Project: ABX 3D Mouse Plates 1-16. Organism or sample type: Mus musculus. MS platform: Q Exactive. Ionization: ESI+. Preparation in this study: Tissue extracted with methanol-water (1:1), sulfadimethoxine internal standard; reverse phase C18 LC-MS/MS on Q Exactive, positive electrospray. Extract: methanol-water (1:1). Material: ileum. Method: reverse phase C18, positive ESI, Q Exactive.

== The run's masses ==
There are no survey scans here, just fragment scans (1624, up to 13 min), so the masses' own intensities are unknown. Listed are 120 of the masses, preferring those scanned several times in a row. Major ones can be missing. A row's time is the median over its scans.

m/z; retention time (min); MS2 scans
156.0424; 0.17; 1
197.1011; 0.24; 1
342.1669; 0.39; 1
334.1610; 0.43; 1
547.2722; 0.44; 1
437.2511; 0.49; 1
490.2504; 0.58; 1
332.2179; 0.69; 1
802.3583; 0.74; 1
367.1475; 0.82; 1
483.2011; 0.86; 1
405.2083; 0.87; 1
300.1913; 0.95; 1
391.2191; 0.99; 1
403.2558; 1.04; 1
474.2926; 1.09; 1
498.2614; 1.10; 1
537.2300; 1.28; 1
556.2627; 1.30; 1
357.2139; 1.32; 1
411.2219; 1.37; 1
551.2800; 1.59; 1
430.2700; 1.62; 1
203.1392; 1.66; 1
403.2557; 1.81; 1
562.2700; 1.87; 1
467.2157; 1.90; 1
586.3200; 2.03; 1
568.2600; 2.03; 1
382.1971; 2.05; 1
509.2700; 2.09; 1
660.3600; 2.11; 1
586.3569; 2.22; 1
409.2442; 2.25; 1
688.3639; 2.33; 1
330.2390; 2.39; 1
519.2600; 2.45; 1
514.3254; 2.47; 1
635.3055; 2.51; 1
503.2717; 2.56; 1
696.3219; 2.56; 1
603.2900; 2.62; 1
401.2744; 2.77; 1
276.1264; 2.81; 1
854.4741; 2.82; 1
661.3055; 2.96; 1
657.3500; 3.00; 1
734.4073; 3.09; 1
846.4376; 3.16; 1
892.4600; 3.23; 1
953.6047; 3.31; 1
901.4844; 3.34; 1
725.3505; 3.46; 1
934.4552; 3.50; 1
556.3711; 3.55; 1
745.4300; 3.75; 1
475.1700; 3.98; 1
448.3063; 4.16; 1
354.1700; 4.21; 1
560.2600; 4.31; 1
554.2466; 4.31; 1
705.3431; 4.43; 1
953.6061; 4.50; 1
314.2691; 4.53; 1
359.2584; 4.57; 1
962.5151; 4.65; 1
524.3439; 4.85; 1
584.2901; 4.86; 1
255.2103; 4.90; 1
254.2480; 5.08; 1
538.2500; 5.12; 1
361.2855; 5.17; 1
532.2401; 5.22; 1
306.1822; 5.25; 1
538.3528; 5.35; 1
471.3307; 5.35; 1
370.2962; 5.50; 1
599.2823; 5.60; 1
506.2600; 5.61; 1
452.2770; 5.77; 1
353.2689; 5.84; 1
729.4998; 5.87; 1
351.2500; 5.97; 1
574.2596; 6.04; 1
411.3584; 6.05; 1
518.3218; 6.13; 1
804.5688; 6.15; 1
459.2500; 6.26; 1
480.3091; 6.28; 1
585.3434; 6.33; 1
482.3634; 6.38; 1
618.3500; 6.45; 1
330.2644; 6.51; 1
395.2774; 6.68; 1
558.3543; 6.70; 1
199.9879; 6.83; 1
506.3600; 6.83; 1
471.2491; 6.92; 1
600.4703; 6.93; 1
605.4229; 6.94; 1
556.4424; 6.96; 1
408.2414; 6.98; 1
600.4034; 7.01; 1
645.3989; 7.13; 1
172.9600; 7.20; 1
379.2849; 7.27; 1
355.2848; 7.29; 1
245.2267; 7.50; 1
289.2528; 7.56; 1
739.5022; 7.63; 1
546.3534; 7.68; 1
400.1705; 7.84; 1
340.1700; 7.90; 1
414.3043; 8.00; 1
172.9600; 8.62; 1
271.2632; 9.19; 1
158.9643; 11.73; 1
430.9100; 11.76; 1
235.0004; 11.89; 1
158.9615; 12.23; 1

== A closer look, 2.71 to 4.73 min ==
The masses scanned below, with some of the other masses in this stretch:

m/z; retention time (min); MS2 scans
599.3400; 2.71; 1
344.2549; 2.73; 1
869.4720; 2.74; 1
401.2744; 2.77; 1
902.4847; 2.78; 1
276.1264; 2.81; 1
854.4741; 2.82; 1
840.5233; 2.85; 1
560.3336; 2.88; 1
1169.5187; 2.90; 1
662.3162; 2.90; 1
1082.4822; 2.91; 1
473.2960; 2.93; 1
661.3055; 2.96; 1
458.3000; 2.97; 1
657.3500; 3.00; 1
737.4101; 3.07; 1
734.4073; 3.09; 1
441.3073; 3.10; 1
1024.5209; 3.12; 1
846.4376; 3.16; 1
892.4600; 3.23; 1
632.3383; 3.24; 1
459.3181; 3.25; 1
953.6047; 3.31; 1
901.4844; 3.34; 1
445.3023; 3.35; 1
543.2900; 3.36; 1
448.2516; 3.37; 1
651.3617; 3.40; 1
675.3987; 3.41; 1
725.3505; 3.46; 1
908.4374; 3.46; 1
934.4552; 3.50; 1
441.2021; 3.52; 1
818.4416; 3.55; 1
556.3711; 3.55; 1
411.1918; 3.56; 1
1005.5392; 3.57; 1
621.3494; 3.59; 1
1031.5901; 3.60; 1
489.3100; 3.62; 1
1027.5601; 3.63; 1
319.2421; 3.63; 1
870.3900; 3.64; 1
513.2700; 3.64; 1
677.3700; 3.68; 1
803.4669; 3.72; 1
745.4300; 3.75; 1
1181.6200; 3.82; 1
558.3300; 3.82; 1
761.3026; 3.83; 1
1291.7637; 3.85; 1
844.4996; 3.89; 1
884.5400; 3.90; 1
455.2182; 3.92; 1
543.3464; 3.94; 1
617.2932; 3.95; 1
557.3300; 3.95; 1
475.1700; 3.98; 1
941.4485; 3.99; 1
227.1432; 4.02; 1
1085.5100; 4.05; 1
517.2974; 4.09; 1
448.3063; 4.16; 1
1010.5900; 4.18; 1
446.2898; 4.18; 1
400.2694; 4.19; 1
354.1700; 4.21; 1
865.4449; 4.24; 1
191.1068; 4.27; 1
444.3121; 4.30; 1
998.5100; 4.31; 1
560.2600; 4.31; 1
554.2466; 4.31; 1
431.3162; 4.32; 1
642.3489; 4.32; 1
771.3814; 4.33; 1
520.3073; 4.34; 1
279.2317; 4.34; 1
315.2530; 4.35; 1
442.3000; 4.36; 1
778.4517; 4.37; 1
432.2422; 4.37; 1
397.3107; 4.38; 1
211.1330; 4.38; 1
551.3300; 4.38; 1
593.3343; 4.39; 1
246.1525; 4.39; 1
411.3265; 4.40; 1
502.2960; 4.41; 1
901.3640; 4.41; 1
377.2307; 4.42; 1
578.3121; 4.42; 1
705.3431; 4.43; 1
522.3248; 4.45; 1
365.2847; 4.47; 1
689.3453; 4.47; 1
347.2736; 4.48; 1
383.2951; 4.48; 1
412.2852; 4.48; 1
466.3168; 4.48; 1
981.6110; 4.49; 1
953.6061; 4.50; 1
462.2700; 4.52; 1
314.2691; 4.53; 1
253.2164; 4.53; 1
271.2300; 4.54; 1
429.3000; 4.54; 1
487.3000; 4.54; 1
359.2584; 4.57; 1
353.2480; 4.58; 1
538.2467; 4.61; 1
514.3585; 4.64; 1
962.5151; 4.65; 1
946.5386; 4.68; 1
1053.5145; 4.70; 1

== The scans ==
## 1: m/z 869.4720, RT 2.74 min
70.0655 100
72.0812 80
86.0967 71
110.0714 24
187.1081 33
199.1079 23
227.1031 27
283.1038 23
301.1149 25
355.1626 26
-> Likely formula C38H64N10O13 ([M+H]+, ion C38H65N10O13+). A better scan would help confirm this.
Assigned peaks:
  301.1149 C11H17N4O6+
  227.1031 C10H15N2O4+
  199.1079 C9H15N2O3+
  187.1081 C8H15N2O3+
  110.0714 C5H8N3+
  86.0967 C5H12N+
  72.0812 C4H10N+
  70.0655 C4H8N+
Candidates for C38H64N10O13 [M+H]+, with the chance of each:
  CC(C)CC(NC(=O)C1CCCN1C(=O)C(C)NC(=O)C(CCC(=O)O)NC(=O)C(N)C(C)O)C(=O)NC(CC(N)=O)C(=O)N1CCCC1C(=O)NC(CCCCN)C(=O)O 0.28
  something else 0.72

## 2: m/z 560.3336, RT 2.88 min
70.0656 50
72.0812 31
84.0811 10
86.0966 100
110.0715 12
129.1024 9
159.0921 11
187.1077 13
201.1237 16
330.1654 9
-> Small ions: 159.0921 C10H11N2+, 129.1024 C6H13N2O+, 110.0715 C5H8N3+, 86.0966 C5H12N+, 84.0811 C5H10N+, 72.0812 C4H10N+, 70.0656 C4H8N+. Commonly read as 86.0966 (leucine or isoleucine immonium), 70.0656 (proline immonium), though other structures fit. Tentative formulas, best first: C30H46N3O7+, score 0.48. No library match.

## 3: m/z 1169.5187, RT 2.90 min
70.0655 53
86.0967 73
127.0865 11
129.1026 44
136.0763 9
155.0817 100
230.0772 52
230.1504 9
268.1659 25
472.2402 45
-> Tentative composition C48H78N10NaO22+. This ion alone may not settle the call.
Assigned peaks:
  268.1659 C13H22N3O3+
  230.1504 C10H20N3O3+
  155.0817 C7H11N2O2+
  136.0763 C8H10NO+
  129.1026 C6H13N2O+
  127.0865 C6H11N2O+
  86.0967 C5H12N+
  70.0655 C4H8N+

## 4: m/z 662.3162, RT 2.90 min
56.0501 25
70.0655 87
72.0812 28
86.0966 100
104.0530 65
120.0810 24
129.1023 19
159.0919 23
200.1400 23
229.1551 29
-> Tentative composition C30H44N7O10+. This spectrum alone may not be enough to confirm it.
Assigned peaks:
  229.1551 C11H21N2O3+
  200.1400 C9H18N3O2+
  159.0919 C10H11N2+
  129.1023 C6H13N2O+
  120.0810 C8H10N+
  86.0966 C5H12N+
  72.0812 C4H10N+
  70.0655 C4H8N+
  56.0501 C3H6N+
Candidates for C30H43N7O10 [M+H]+, with the chance of each:
  CC(C)CC(NC(=O)C(N)CC(N)=O)C(=O)NC(CCC(=O)O)C(=O)NC(Cc1c[nH]c2ccccc12)C(=O)NC(C(=O)O)C(C)O (in silico) 0.11
  something else 0.89

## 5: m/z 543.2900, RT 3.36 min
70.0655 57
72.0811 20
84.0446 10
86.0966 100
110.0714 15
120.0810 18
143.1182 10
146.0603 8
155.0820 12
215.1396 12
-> Small ions: 155.0820 C7H11N2O2+, 143.1182 C7H15N2O+, 120.0810 C8H10N+, 110.0714 C5H8N3+, 86.0966 C5H12N+, 84.0446 C4H6NO+, 72.0811 C4H10N+, 70.0655 C4H8N+. Commonly read as 120.0810 (phenylalanine immonium), 110.0714 (histidine immonium), 86.0966 (leucine or isoleucine immonium), though other structures fit. Tentative formulas, best first: C30H43N2O5S+, score 0.09. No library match.

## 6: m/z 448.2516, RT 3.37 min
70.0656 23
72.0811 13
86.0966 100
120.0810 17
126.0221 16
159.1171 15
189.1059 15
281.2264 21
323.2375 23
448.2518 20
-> Likely formula C25H41NO6S ([M+H-2H2O]+, ion C25H38NO4S+). Class: Steroids and steroid derivatives. A better scan would help confirm this.
Assigned peaks:
  448.2518 C25H38NO4S+ (precursor)
  323.2375 C23H31O+
  281.2264 C21H29+
  159.1171 C12H15+
  126.0221 C2H8NO3S+
  120.0810 C8H10N+
  86.0966 C5H12N+
  72.0811 C4H10N+
  70.0656 C4H8N+

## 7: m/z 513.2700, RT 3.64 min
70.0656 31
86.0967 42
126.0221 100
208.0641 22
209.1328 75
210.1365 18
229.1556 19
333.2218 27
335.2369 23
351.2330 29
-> Tentative composition C26H42NO7S+. The selected precursor is its M+1 isotope peak.

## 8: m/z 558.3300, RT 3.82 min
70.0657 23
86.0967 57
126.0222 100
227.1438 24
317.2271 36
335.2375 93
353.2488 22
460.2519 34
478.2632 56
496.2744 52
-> Small ions: 86.0967 C5H12N+, 70.0657 C4H8N+. Commonly read as 86.0967 (leucine or isoleucine immonium), 70.0657 (proline immonium), though other structures fit. No confident formula. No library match.

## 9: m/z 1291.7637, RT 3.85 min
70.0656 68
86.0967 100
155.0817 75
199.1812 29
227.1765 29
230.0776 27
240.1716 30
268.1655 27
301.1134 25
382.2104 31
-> Small ions: 155.0817 C7H11N2O2+, 86.0967 C5H12N+, 70.0656 C4H8N+. Commonly read as 86.0967 (leucine or isoleucine immonium), 70.0656 (proline immonium), though other structures fit. No confident formula. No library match.

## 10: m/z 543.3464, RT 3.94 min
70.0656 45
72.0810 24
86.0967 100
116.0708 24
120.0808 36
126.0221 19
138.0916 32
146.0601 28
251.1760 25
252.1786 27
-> Tentative composition C28H51N2O6S+. This ion alone may not settle the call.
Assigned peaks:
  252.1786 C15H26NS+
  251.1760 C14H23N2O2+
  146.0601 C9H8NO+
  138.0916 C8H12NO+
  126.0221 C2H8NO3S+
  120.0808 C8H10N+
  116.0708 C5H10NO2+
  86.0967 C5H12N+
  72.0810 C4H10N+
  70.0656 C4H8N+

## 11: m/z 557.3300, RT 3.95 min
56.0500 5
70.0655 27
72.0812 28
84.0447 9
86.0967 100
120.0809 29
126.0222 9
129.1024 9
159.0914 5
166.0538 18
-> Small ions: 129.1024 C6H13N2O+, 120.0809 C8H10N+, 86.0967 C5H12N+, 84.0447 C4H6NO+, 72.0812 C4H10N+, 70.0655 C4H8N+. Commonly read as 120.0809 (phenylalanine immonium), 86.0967 (leucine or isoleucine immonium), 70.0655 (proline immonium), though other structures fit. No confident formula. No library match.

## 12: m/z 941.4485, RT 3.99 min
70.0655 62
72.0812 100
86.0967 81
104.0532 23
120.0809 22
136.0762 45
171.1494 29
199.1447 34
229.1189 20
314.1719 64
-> Small ions: 171.1494 C9H19N2O+, 136.0762 C8H10NO+, 120.0809 C8H10N+, 86.0967 C5H12N+, 72.0812 C4H10N+, 70.0655 C4H8N+. Commonly read as 136.0762 (tyrosine immonium), 120.0809 (phenylalanine immonium), 86.0967 (leucine or isoleucine immonium), though other structures fit. No confident formula. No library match.

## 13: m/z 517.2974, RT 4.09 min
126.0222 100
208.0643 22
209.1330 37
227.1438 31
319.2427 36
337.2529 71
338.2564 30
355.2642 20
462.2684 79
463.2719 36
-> Tentative composition C22H41N6O8+. This spectrum alone may not be enough to confirm it.
Assigned peaks:
  462.2684 C20H38N4O8+•
  227.1438 C16H19O+
  209.1330 C16H17+
  208.0643 C13H8N2O+•

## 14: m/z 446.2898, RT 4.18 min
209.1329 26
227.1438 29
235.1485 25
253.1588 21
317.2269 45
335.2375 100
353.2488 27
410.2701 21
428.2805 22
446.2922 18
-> Tentatively 7-oxo-glycodeoxycholate, CC(CCC(=O)NCC(=O)O)C1CCC2C3C(=O)CC4CC(O)CCC4(C)C3CC(O)C12C or a related isomer (C26H41NO6, [M+H-H2O]+).
Assigned peaks:
  446.2922 C26H40NO5+ (precursor)
  428.2805 C26H38NO4+ (H2O lost)
  410.2701 C26H36NO3+ (2 H2O lost)
  353.2488 C24H33O2+ (C2H7NO3 lost)
  335.2375 C24H31O+
  317.2269 C24H29+
  253.1588 C18H21O+
  235.1485 C18H19+
  227.1438 C16H19O+
  209.1329 C16H17+
Candidates for C26H41NO6 [M+H-H2O]+, with the chance of each:
  7-oxo-glycodeoxycholate, CC(CCC(=O)NCC(=O)O)C1CCC2C3C(=O)CC4CC(O)CCC4(C)C3CC(O)C12C 0.43
  something else 0.57

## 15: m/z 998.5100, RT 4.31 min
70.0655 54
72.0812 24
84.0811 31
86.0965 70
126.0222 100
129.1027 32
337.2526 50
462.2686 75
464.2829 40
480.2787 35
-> Small ions: 129.1027 C6H13N2O+, 86.0965 C5H12N+, 84.0811 C5H10N+, 72.0812 C4H10N+, 70.0655 C4H8N+. Commonly read as 86.0965 (leucine or isoleucine immonium), 84.0811 (lysine or pipecolate immonium), 70.0655 (proline immonium), though other structures fit. No confident formula. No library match.

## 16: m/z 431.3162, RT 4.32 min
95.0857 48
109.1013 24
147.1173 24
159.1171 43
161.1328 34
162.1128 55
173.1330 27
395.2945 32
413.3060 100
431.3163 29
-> Mass differences fit H2O to 413.3060, 2 H2O to 395.2945. Small ions: 173.1330 C13H17+, 162.1128 C7H16NO3+, 161.1328 C12H17+, 159.1171 C12H15+, 147.1173 C11H15+, 109.1013 C8H13+, 95.0857 C7H11+. No confident formula. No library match.

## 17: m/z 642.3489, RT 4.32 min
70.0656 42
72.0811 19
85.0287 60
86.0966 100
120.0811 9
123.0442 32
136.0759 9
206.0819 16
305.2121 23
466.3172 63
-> Tentative composition C32H52NO12+. This spectrum alone may not be enough to confirm it.
Assigned peaks:
  466.3172 C26H44NO6+
  305.2121 C19H29O3+
  206.0819 C11H12NO3+
  136.0759 C8H10NO+
  123.0442 C7H7O2+
  120.0811 C8H10N+
  86.0966 C5H12N+
  85.0287 C4H5O2+
  72.0811 C4H10N+
  70.0656 C4H8N+
Candidates for C32H51NO12 [M+H]+, with the chance of each:
  C[N+](C)(C)CC(CC(=O)[O-])OC(=O)CCCCCCCCCCCCc1cc(O)cc(OC2OC(C(=O)O)C(O)C(O)C2O)c1 (in silico) 0.12
  something else 0.88

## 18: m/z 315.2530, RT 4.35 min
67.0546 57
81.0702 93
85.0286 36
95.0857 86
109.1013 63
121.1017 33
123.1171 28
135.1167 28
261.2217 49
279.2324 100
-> Likely formula C18H34O4 ([M+H]+, ion C18H35O4+).
Assigned peaks:
  279.2324 C18H31O2+ (2 H2O lost)
  261.2217 C18H29O+ (3 H2O lost)
  135.1167 C10H15+
  123.1171 C9H15+
  121.1017 C9H13+
  109.1013 C8H13+
  95.0857 C7H11+
  85.0286 C4H5O2+
  81.0702 C6H9+
  67.0546 C5H7+
Candidates for C18H34O4 [M+H]+, with the chance of each:
  18-hydroxy-(9,10)-epoxy-octadecanoate, O=C(O)CCCCCCCC1OC1CCCCCCCCO 0.10
  something else 0.90

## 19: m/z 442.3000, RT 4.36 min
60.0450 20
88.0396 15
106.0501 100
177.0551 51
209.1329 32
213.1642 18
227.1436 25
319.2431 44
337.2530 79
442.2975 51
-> Small ions: 106.0501 C3H8NO3+, 88.0396 C3H6NO2+, 60.0450 C2H6NO+. Tentative formulas, best first: C24H44NO4S+, score 0.18. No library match.

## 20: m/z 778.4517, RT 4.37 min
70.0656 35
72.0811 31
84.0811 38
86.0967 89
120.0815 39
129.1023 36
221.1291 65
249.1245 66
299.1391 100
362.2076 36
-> Small ions: 129.1023 C6H13N2O+, 120.0815 C8H10N+, 86.0967 C5H12N+, 84.0811 C5H10N+, 72.0811 C4H10N+, 70.0656 C4H8N+. Commonly read as 120.0815 (phenylalanine immonium), 86.0967 (leucine or isoleucine immonium), 84.0811 (lysine or pipecolate immonium), though other structures fit. No confident formula. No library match.

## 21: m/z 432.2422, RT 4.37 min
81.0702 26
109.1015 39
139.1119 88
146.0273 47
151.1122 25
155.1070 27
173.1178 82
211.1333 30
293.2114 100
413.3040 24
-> Tentative composition C21H38NO6S+. A better scan would help confirm this.
Assigned peaks:
  293.2114 C18H29O3+
  211.1333 C12H19O3+
  173.1178 C9H17O3+
  155.1070 C9H15O2+
  151.1122 C10H15O+
  146.0273 C5H8NO2S+
  139.1119 C9H15O+
  109.1015 C8H13+
  81.0702 C6H9+

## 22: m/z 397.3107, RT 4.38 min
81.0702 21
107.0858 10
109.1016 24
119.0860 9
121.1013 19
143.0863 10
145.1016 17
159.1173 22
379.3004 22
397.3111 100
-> Mass differences fit H2O to 379.3004. Small ions: 159.1173 C12H15+, 145.1016 C11H13+, 143.0863 C11H11+, 121.1013 C9H13+, 119.0860 C9H11+, 109.1016 C8H13+, 107.0858 C8H11+, 81.0702 C6H9+. No confident formula. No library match.

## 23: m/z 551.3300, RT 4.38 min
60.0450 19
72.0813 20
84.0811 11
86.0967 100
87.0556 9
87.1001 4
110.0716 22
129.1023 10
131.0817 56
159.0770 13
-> Small ions: 159.0770 C6H11N2O3+, 131.0817 C5H11N2O2+, 129.1023 C6H13N2O+, 110.0716 C5H8N3+, 87.0556 C3H7N2O+, 86.0967 C5H12N+, 84.0811 C5H10N+, 72.0813 C4H10N+, 60.0450 C2H6NO+. Commonly read as 110.0716 (histidine immonium), 86.0967 (leucine or isoleucine immonium), though other structures fit. No confident formula. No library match.

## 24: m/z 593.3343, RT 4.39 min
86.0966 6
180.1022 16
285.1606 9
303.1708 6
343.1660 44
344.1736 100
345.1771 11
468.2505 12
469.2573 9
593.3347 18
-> Likely formula C33H44N4O6 ([M+H]+, ion C33H45N4O6+).
Assigned peaks:
  593.3347 C33H45N4O6+ (precursor)
  468.2505 C26H34N3O5+
  344.1736 C19H24N2O4+•
  343.1660 C19H23N2O4+
  303.1708 C17H23N2O3+
  285.1606 C17H21N2O2+
  180.1022 C10H14NO2+
  86.0966 C5H12N+
Candidates for C33H44N4O6 [M+H]+, with the chance of each:
  CCC1=C(C)C(Cc2[nH]c(C=C3N=C(CC4NC(=O)C(C)C4CC)C(C)=C3CCC(=O)O)c(CCC(=O)O)c2C)NC1=O (in silico) 0.16
  something else 0.84

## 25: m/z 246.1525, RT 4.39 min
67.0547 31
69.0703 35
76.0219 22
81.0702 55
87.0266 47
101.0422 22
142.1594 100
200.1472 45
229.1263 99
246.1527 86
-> Likely 2-octyl-1,3-thiazolidine-4-carboxylic acid, CCCCCCCCC1NC(C(=O)O)CS1 (C12H23NO2S, [M+H]+).
Assigned peaks:
  246.1527 C12H24NO2S+ (precursor)
  229.1263 C12H21O2S+ (NH3 lost)
  200.1472 C11H22NS+ (CH2O2 lost)
  142.1594 C9H20N+
  101.0422 C5H9S+
  87.0266 C4H7S+
  81.0702 C6H9+
  76.0219 C2H6NS+
  69.0703 C5H9+
  67.0547 C5H7+
Candidates for C12H23NO2S [M+H]+, with the chance of each:
  2-octyl-1,3-thiazolidine-4-carboxylic acid, CCCCCCCCC1NC(C(=O)O)CS1 0.70
  something else 0.30

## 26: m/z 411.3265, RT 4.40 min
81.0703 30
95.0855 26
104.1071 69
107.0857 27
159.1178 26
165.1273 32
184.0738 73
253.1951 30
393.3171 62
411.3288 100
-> Mass differences fit H2O to 393.3171. Small ions: 107.0857 C8H11+, 104.1071 C5H14NO+, 95.0855 C7H11+, 81.0703 C6H9+. Commonly read as 104.1071 (choline), though other structures fit. No confident formula. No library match.

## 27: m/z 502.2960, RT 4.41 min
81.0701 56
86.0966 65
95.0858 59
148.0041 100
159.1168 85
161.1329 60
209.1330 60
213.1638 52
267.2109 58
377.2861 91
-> Small ions: 161.1329 C12H17+, 159.1168 C12H15+, 95.0858 C7H11+, 86.0966 C5H12N+, 81.0701 C6H9+. Commonly read as 86.0966 (leucine or isoleucine immonium), though other structures fit. No confident formula. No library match.

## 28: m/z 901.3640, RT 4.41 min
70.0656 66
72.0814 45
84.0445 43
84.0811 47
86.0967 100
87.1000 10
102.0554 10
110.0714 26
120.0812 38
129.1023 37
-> Tentative composition C48H54N4NaO12+. This ion alone may not settle the call.
Assigned peaks:
  129.1023 C6H13N2O+
  120.0812 C8H10N+
  110.0714 C5H8N3+
  102.0554 C4H8NO2+
  86.0967 C5H12N+
  84.0811 C5H10N+
  84.0445 C4H6NO+
  72.0814 C4H10N+
  70.0656 C4H8N+

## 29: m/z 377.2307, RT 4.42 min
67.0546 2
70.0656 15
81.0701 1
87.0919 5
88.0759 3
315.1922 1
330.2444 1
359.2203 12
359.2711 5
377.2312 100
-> Mass differences fit H2O to 359.2203. Small ions: 88.0759 C4H10NO+, 87.0919 C4H11N2+, 81.0701 C6H9+, 70.0656 C4H8N+, 67.0546 C5H7+. Commonly read as 70.0656 (proline immonium), though other structures fit. Tentative formulas, best first: C18H29N6O3+, score 0.38. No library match.

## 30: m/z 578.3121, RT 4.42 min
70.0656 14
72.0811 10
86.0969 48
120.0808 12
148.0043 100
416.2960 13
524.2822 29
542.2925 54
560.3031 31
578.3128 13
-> Likely formula C29H49NO7S ([M+Na]+, ion C29H49NNaO7S+). A better scan would help confirm this.
Assigned peaks:
  578.3128 C29H49NNaO7S+ (precursor)
  560.3031 C29H47NNaO6S+ (H2O lost)
  416.2960 C24H43NNaOS+
  148.0043 C2H7NNaO3S+
  120.0808 C8H10N+
  86.0969 C5H12N+
  72.0811 C4H10N+
  70.0656 C4H8N+

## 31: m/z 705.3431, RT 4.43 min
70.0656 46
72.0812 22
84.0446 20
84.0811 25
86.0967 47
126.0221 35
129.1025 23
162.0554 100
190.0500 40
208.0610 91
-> Small ions: 129.1025 C6H13N2O+, 86.0967 C5H12N+, 84.0811 C5H10N+, 84.0446 C4H6NO+, 72.0812 C4H10N+, 70.0656 C4H8N+. Commonly read as 86.0967 (leucine or isoleucine immonium), 84.0811 (lysine or pipecolate immonium), 84.0446 (glutamate or glutamine fragment), though other structures fit. No confident formula. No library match.

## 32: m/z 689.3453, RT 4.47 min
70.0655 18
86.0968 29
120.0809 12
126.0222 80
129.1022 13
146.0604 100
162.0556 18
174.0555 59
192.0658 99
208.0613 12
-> Small ions: 129.1022 C6H13N2O+, 120.0809 C8H10N+, 86.0968 C5H12N+, 70.0655 C4H8N+. Commonly read as 86.0968 (leucine or isoleucine immonium), 70.0655 (proline immonium), though other structures fit. No confident formula. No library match.

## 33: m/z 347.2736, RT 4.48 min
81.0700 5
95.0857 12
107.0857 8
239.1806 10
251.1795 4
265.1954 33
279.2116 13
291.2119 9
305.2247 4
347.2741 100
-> Tentative composition C26H35+. A better scan would help confirm this.
Assigned peaks:
  347.2741 C26H35+ (precursor)
  291.2119 C22H27+ (C4H8 lost)
  279.2116 C21H27+ (C5H8 lost)
  265.1954 C20H25+ (C6H10 lost)
  251.1795 C19H23+ (C7H12 lost)
  239.1806 C18H23+
  107.0857 C8H11+
  95.0857 C7H11+
  81.0700 C6H9+

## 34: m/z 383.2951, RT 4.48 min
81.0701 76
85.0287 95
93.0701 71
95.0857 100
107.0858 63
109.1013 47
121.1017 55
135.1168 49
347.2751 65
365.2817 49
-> Mass differences fit 2 H2O to 347.2751. Small ions: 135.1168 C10H15+, 121.1017 C9H13+, 109.1013 C8H13+, 107.0858 C8H11+, 95.0857 C7H11+, 93.0701 C7H9+, 85.0287 C4H5O2+, 81.0701 C6H9+. No confident formula. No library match.

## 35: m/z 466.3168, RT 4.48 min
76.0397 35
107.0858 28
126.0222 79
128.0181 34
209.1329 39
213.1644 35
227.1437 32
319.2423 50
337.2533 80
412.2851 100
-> [M+H]+ of C26H43NO6: glycocholic acid, CC(CCC(=O)NCC(=O)O)C1CCC2C3C(O)CC4CC(O)CCC4(C)C3CC(O)C12C, or an isomer much like it. Class: Steroids and steroid derivatives.
Assigned peaks:
  412.2851 C26H38NO3+ (3 H2O lost)
  337.2533 C24H33O+
  319.2423 C24H31+
  227.1437 C16H19O+
  213.1644 C16H21+
  209.1329 C16H17+
  107.0858 C8H11+
  76.0397 C2H6NO2+
Candidates for C26H43NO6 [M+H]+, with the chance of each:
  glycocholic acid, CC(CCC(=O)NCC(=O)O)C1CCC2C3C(O)CC4CC(O)CCC4(C)C3CC(O)C12C 0.48
  CC(CCC(=O)NCC(=O)O)C1CCC2C3(O)CCC4CC(O)CCC4(C)C3CC(O)C12C 0.08
  glycohyocholic acid, CC(CCC(=O)NCC(=O)O)C1CCC2C3C(O)C(O)C4CC(O)CCC4(C)C3CCC12C 0.06
  CC(CCC(=O)NCC(=O)O)C1CCC2C3CC(O)C4CC(O)CCC4(C)C3CC(O)C12C 0.04
  something else 0.34

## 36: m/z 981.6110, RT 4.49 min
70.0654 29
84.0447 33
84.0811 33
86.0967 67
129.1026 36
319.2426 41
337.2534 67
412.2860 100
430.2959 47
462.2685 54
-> Small ions: 129.1026 C6H13N2O+, 86.0967 C5H12N+, 84.0811 C5H10N+, 84.0447 C4H6NO+, 70.0654 C4H8N+. Commonly read as 86.0967 (leucine or isoleucine immonium), 84.0811 (lysine or pipecolate immonium), 84.0447 (glutamate or glutamine fragment), though other structures fit. No confident formula. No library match.

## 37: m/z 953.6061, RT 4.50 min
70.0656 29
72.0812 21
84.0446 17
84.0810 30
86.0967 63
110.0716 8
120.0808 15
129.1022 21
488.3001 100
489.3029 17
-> Appears at about the same time as scan 35, and together they fit one molecule, C26H43NO6, as [M+H]+ there and [2M+Na]+ here. Likely glycocholic acid, CC(CCC(=O)NCC(=O)O)C1CCC2C3C(O)CC4CC(O)CCC4(C)C3CC(O)C12C or a close isomer (C26H43NO6, [2M+Na]+). This ion alone may not settle the call.
Assigned peaks:
  129.1022 C6H13N2O+
  120.0808 C8H10N+
  86.0967 C5H12N+
  84.0810 C5H10N+
  84.0446 C4H6NO+
  72.0812 C4H10N+
  70.0656 C4H8N+

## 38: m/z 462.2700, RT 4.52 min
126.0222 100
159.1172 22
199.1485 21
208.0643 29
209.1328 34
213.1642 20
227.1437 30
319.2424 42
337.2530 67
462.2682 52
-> Tentative composition C26H40NO4S+.
Assigned peaks:
  462.2682 C26H40NO4S+ (precursor)
  337.2530 C24H33O+
  319.2424 C24H31+
  227.1437 C16H19O+
  213.1642 C16H21+
  209.1328 C16H17+
  208.0643 C7H14NO4S+
  199.1485 C15H19+
  159.1172 C12H15+
  126.0222 C2H8NO3S+

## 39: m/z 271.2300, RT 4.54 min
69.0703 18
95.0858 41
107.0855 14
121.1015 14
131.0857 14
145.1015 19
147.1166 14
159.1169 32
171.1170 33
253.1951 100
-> Small ions: 69.0703 C5H9+. No confident formula. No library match.

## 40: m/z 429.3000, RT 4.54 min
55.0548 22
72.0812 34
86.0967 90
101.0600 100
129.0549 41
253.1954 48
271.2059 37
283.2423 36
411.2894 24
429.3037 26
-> Mass differences fit H2O to 411.2894, C6H10O4 to 283.2423. Small ions: 129.0549 C6H9O3+, 101.0600 C5H9O2+, 86.0967 C5H12N+, 72.0812 C4H10N+, 55.0548 C4H7+. Commonly read as 86.0967 (leucine or isoleucine immonium), though other structures fit. No confident formula. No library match.

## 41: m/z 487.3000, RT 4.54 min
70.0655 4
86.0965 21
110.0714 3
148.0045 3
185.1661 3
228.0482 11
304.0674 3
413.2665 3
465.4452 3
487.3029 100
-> Small ions: 110.0714 C5H8N3+, 86.0965 C5H12N+, 70.0655 C4H8N+. Commonly read as 86.0965 (leucine or isoleucine immonium), 70.0655 (proline immonium), though other structures fit. No confident formula. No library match.

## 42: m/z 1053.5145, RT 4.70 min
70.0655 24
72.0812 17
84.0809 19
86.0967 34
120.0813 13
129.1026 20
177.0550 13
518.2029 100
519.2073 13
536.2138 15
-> Small ions: 129.1026 C6H13N2O+, 120.0813 C8H10N+, 86.0967 C5H12N+, 84.0809 C5H10N+, 72.0812 C4H10N+, 70.0655 C4H8N+. Commonly read as 86.0967 (leucine or isoleucine immonium), 84.0809 (lysine or pipecolate immonium), 70.0655 (proline immonium), though other structures fit. No confident formula. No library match.

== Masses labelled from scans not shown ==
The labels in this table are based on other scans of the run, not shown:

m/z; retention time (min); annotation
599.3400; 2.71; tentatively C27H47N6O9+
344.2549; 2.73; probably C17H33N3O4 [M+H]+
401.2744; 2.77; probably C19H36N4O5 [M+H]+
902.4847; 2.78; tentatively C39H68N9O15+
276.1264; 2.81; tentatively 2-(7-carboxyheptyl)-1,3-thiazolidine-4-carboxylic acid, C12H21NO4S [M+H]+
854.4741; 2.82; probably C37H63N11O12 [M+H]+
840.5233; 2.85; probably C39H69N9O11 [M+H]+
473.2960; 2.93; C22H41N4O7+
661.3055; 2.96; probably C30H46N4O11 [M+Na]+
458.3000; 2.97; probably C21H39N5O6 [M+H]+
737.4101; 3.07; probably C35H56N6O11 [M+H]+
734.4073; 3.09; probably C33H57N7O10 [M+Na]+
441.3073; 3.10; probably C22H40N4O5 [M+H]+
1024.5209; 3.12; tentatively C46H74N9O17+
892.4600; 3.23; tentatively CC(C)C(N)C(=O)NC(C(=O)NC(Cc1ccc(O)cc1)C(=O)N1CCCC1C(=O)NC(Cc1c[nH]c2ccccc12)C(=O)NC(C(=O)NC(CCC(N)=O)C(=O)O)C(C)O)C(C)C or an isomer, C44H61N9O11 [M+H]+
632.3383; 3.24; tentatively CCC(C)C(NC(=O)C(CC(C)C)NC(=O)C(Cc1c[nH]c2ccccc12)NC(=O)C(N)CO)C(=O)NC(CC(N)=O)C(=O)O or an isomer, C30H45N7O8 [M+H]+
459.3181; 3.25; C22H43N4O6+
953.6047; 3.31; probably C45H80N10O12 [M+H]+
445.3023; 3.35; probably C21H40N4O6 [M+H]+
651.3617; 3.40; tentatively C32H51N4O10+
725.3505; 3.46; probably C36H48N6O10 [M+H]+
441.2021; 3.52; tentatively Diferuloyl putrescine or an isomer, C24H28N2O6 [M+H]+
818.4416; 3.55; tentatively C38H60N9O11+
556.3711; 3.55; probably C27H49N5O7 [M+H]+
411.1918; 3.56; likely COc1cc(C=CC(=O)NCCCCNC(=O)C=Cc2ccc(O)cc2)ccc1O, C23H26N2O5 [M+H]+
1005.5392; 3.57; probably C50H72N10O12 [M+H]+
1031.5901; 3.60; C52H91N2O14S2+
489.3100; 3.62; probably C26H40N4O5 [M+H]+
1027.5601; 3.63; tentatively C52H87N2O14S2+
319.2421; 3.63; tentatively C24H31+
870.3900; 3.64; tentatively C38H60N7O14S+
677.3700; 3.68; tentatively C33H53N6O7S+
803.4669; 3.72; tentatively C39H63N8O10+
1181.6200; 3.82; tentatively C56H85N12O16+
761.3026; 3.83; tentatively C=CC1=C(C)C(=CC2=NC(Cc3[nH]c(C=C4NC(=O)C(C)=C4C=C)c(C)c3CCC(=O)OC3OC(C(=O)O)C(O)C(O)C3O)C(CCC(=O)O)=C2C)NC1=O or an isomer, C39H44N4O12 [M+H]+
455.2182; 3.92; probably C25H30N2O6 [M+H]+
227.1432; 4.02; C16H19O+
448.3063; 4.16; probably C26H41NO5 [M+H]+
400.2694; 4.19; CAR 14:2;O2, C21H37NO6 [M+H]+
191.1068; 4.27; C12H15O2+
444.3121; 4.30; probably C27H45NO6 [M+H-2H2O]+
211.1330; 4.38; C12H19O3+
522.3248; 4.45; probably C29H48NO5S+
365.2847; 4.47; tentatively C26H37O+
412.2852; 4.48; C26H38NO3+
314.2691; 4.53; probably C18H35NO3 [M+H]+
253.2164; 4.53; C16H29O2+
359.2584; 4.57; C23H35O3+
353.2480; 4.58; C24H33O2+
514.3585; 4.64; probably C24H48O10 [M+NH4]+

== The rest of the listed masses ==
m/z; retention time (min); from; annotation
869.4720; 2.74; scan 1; probably C38H64N10O13 [M+H]+
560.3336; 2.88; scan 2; unassigned
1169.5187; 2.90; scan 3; tentatively C48H78N10NaO22+
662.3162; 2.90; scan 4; tentatively C30H44N7O10+
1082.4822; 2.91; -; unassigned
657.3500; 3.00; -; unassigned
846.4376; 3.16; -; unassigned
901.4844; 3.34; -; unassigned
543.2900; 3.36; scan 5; unassigned
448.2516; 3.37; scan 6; probably C25H41NO6S [M+H-2H2O]+
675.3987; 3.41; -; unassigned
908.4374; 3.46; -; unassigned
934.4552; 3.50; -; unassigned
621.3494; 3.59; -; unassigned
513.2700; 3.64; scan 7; perhaps an isotope peak of C26H42NO7S+
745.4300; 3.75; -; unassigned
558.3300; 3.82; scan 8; unassigned
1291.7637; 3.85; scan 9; unassigned
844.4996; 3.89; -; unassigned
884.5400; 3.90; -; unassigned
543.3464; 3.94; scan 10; tentatively C28H51N2O6S+
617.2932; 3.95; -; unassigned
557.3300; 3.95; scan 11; unassigned
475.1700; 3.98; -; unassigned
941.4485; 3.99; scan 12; unassigned
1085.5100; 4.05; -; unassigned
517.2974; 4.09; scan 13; tentatively C22H41N6O8+
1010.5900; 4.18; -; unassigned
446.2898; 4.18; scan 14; tentatively 7-oxo-glycodeoxycholate or an isomer, C26H41NO6 [M+H-H2O]+
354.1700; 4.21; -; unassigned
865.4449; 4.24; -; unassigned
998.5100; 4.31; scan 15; unassigned
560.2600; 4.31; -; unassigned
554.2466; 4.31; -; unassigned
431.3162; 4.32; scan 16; unassigned
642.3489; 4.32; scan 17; tentatively C32H52NO12+
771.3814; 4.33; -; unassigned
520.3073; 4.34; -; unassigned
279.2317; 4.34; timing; probably [M+H-2H2O]+ of the molecule that gives 315.2530 (C18H34O4)
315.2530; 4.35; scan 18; probably C18H34O4 [M+H]+
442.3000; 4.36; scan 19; unassigned
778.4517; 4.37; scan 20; unassigned
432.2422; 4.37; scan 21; tentatively C21H38NO6S+
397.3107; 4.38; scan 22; unassigned
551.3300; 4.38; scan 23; unassigned
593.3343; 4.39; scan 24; probably C33H44N4O6 [M+H]+
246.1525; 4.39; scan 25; likely 2-octyl-1,3-thiazolidine-4-carboxylic acid, C12H23NO2S [M+H]+
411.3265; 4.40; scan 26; unassigned
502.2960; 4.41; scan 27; unassigned
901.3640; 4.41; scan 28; tentatively C48H54N4NaO12+
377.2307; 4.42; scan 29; unassigned
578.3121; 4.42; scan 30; probably C29H49NO7S [M+Na]+
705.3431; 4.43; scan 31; unassigned
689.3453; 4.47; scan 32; unassigned
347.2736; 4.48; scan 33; tentatively C26H35+
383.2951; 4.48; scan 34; unassigned
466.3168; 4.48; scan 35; glycocholic acid or an isomer, C26H43NO6 [M+H]+
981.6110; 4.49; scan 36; unassigned
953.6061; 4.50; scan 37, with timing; probably [2M+Na]+ of the molecule that gives 466.3168 (glycocholic acid or an isomer)
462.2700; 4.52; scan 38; tentatively C26H40NO4S+
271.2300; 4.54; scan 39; unassigned
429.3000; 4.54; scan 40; unassigned
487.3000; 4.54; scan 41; unassigned
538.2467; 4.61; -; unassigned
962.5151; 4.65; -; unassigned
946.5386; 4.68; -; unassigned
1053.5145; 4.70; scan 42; unassigned

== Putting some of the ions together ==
- At 4.35 min, 2 masses probably come from one molecule, C18H34O4: 315.2530 [M+H]+ and 279.2317 [M+H-2H2O]+.
- At 4.48 min, 2 masses probably come from one molecule, glycocholic acid or an isomer (C26H43NO6): 466.3168 [M+H]+ and 953.6061 [2M+Na]+.